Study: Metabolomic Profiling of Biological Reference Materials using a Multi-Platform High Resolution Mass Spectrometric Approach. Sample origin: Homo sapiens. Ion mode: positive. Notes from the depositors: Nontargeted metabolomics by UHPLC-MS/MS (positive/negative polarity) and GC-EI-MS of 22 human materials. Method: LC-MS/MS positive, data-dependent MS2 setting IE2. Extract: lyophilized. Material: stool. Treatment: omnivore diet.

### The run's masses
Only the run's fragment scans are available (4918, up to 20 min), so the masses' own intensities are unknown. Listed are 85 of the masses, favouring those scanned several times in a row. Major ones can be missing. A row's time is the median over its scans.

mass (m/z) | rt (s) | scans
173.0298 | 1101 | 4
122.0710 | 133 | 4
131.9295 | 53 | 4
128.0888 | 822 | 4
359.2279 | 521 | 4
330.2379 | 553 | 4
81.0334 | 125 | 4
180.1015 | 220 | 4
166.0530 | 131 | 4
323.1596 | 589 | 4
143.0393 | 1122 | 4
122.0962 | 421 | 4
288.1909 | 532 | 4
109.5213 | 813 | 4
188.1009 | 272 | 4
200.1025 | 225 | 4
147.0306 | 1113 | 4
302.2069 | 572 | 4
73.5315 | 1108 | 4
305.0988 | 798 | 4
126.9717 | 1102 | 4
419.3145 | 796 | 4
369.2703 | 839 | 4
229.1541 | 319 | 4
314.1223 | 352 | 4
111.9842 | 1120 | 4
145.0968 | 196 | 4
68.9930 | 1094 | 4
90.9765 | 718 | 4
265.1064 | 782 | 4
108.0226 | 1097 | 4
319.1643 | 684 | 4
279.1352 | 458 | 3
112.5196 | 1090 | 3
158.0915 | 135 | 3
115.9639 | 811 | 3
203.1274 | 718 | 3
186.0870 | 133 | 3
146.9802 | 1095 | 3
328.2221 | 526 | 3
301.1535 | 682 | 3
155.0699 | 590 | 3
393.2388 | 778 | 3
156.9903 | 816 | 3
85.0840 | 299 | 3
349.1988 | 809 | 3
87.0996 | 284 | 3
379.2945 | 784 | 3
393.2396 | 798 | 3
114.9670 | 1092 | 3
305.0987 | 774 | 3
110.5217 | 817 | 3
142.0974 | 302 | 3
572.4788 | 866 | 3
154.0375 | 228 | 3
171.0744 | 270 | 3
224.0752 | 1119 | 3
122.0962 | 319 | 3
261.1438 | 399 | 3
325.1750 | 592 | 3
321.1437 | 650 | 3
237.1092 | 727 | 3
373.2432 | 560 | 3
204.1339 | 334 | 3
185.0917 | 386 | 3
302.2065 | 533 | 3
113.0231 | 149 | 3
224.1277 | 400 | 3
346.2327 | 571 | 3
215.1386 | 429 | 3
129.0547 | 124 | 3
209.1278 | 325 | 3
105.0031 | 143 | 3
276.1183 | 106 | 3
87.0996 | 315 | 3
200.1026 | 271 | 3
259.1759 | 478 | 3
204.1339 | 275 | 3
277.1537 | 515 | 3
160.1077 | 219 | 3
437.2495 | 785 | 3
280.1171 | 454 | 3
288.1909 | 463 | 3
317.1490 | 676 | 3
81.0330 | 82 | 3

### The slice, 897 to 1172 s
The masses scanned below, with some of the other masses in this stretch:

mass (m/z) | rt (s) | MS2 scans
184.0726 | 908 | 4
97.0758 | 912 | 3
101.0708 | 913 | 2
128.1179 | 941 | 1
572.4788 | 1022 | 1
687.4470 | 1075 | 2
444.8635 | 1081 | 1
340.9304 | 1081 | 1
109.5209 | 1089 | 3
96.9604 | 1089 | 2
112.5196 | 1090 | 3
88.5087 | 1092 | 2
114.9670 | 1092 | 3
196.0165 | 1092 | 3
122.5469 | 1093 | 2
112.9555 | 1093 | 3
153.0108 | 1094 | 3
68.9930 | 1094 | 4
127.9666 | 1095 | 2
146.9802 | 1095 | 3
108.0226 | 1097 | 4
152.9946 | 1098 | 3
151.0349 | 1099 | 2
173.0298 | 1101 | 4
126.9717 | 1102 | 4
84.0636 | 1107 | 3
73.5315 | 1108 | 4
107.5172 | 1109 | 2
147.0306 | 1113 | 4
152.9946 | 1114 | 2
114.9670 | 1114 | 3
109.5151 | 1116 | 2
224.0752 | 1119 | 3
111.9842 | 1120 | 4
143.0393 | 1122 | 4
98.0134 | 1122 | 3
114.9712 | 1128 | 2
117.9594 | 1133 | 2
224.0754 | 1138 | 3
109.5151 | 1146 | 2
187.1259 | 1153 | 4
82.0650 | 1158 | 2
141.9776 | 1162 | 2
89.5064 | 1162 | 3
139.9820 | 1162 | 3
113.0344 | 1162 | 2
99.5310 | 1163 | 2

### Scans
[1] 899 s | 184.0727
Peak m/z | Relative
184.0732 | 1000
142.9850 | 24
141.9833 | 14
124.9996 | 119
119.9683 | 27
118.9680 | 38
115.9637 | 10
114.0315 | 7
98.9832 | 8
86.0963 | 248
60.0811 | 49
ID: Ion formula C5H15NO4P+; adduct and structure open. Confidence 1.00. Class: Organonitrogen compounds.
Peak assignments: 60.0811: C3H10N+; 86.0963: C5H12N+ (loss of H3PO4); 124.9996: C2H6O4P+ (loss of C3H9N); 184.0732: precursor

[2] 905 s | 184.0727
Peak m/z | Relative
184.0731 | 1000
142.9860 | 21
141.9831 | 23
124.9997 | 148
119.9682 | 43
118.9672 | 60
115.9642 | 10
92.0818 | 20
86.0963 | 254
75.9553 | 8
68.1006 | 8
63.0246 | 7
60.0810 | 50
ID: Ion formula C5H15NO4P+; adduct and structure open. Confidence 1.00. Class: Organonitrogen compounds.
Peak assignments: 60.0810: C3H10N+; 86.0963: C5H12N+ (loss of H3PO4); 124.9997: C2H6O4P+ (loss of C3H9N); 184.0731: precursor

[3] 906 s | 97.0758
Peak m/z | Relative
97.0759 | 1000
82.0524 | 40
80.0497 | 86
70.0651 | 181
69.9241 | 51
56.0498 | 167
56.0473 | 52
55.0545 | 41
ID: Ion formula C5H9N2+; adduct and structure open. Confidence 1.00.
Peak assignments: 55.0545: C4H7+ (loss of CH2N2); 56.0498: C3H6N+ (loss of C2H3N); 70.0651: C4H8N+ (loss of HCN); 80.0497: C5H6N+ (loss of NH3); 97.0759: precursor

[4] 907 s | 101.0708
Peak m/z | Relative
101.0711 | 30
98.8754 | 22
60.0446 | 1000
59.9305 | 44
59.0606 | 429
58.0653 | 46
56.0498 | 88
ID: Ion formula C4H9N2O+; adduct and structure open. Confidence 1.00.
Peak assignments: 56.0498: C3H6N+ (loss of CH3NO); 58.0653: C3H8N+ (loss of HNCO); 59.0606: C2H7N2+ (loss of C2H2O); 60.0446: C2H6NO+ (loss of C2H3N); 101.0711: precursor

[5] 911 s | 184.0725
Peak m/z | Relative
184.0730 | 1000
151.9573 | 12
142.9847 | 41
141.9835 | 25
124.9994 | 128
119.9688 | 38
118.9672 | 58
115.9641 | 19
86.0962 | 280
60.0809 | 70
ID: Ion formula C5H15NO4P+; adduct and structure open. Confidence 1.00. Class: Organonitrogen compounds.
Peak assignments: 60.0809: C3H10N+; 86.0962: C5H12N+ (loss of H3PO4); 124.9994: C2H6O4P+ (loss of C3H9N); 184.0730: precursor

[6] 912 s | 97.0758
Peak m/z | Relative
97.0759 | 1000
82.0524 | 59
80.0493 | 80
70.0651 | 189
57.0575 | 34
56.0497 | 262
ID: Ion formula C5H9N2+; adduct and structure open. Confidence 1.00.
Peak assignments: 56.0497: C3H6N+ (loss of C2H3N); 70.0651: C4H8N+ (loss of HCN); 80.0493: C5H6N+ (loss of NH3); 97.0759: precursor

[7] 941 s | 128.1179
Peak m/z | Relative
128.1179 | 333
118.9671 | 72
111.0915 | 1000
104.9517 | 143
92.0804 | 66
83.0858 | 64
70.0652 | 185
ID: Ion formula C6H14N3+; adduct and structure open. Confidence 1.00.
Peak assignments: 70.0652: C4H8N+ (loss of C2H6N2); 111.0915: C6H11N2+ (loss of NH3); 128.1179: precursor

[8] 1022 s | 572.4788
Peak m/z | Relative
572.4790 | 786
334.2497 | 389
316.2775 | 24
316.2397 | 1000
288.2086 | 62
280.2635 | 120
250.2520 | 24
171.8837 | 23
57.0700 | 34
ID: Level 4: C33H66NO4P | [M+H]+.
Peak assignments: 280.2635: C18H34NO+; 334.2497: C17H37NO3P+; 572.4790: precursor

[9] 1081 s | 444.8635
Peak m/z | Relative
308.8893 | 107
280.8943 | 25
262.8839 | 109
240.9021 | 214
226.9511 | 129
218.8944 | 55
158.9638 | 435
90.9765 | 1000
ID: Reads as inorganic or metal-containing ion. Confidence 0.65.

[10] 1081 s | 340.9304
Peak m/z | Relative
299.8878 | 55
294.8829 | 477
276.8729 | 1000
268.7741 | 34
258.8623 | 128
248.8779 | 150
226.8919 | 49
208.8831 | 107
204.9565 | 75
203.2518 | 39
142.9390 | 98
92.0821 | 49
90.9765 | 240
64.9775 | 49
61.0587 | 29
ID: Reads as inorganic or metal-containing ion. Confidence 0.80.

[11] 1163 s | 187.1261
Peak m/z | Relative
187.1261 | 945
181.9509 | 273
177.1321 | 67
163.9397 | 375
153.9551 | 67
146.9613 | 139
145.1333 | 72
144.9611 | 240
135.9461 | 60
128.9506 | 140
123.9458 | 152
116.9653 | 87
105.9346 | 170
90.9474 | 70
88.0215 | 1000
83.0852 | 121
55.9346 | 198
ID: Tentative composition C9H19N2S+. This spectrum alone may not be enough to confirm it.

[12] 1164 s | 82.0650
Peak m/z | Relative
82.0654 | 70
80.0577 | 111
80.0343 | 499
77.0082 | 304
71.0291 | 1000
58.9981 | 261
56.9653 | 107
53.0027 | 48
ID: Ion formula C5H8N+; adduct and structure open. This ion alone may not settle the call. Some main peaks are unassigned, so the spectrum may be mixed.

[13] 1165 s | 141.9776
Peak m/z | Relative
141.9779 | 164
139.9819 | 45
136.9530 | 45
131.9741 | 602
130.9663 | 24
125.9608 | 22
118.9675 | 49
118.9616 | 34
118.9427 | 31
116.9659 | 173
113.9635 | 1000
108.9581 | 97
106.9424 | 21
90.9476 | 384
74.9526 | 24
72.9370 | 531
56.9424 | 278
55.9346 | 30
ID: Reads as inorganic or metal-containing ion. Confidence 0.80.

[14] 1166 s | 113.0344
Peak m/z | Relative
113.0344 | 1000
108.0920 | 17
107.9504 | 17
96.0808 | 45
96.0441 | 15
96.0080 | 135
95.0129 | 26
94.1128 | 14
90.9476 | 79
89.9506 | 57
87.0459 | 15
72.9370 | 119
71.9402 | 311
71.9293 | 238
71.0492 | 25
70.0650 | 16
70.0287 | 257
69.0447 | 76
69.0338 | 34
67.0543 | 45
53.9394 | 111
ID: Ion C4H5N2O2+, likely [M+H]+ of C4H4N2O2; structure open.

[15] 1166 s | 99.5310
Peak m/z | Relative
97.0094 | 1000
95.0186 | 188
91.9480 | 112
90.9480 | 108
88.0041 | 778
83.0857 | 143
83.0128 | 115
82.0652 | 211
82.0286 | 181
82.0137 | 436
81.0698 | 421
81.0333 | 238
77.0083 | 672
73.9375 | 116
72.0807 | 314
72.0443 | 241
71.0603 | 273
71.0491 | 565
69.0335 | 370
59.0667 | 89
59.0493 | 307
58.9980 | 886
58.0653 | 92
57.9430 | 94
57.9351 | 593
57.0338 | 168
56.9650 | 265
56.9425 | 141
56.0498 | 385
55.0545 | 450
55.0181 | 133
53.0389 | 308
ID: No formula scored well. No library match.

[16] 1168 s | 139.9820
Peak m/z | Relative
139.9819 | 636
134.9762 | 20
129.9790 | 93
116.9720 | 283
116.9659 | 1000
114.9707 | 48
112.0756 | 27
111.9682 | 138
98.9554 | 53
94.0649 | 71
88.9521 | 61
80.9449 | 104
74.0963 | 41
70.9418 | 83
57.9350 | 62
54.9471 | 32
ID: Reads as inorganic or metal-containing ion. Confidence 0.80.

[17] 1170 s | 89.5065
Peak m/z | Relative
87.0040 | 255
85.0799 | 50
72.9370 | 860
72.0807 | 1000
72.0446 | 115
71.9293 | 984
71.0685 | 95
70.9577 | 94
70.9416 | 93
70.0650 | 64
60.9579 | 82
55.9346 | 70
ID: No formula scored well. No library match.

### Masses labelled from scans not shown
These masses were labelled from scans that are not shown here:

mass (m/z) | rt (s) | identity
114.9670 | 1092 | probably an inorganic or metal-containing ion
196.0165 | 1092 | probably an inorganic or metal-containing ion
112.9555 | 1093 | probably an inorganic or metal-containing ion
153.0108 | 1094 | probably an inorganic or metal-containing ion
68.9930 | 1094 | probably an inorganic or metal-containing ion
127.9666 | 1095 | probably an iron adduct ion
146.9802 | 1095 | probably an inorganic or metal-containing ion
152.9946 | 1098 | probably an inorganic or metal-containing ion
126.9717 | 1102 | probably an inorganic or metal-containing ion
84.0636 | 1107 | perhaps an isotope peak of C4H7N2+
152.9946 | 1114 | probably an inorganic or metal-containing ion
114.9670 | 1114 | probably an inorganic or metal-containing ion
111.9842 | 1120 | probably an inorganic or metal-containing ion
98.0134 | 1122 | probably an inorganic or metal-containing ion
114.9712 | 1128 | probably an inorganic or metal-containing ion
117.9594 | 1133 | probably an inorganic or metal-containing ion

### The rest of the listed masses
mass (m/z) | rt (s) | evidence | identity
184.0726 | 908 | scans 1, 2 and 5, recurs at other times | C5H15NO4P+ (perhaps background, or a peak's tail)
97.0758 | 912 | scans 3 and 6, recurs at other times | C5H9N2+ (perhaps background, or a peak's tail)
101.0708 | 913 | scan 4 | C4H9N2O+
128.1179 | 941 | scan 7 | C6H14N3+
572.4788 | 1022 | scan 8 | probably C33H66NO4P [M+H]+
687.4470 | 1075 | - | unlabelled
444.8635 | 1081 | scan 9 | probably an inorganic or metal-containing ion
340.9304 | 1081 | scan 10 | probably an inorganic or metal-containing ion
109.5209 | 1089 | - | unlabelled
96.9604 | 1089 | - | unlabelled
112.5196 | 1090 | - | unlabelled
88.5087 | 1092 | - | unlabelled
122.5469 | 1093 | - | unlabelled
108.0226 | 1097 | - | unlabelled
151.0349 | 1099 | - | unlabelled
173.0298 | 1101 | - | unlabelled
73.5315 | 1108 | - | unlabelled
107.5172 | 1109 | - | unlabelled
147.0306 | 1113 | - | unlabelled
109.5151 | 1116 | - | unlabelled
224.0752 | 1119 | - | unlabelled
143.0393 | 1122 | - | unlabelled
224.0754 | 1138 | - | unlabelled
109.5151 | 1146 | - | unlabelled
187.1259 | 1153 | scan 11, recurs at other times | tentatively C9H19N2S+ (perhaps background, or a peak's tail)
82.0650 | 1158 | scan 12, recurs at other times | probably C5H8N+ (the spectrum may be mixed) (perhaps background, or a peak's tail)
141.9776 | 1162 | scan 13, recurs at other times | probably an inorganic or metal-containing ion (perhaps background, or a peak's tail)
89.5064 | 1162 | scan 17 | unlabelled
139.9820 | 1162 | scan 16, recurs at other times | probably an inorganic or metal-containing ion (perhaps background, or a peak's tail)
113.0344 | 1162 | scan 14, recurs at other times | probably C4H4N2O2 [M+H]+ (perhaps background, or a peak's tail)
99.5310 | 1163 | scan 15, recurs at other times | unlabelled (perhaps background, or a peak's tail)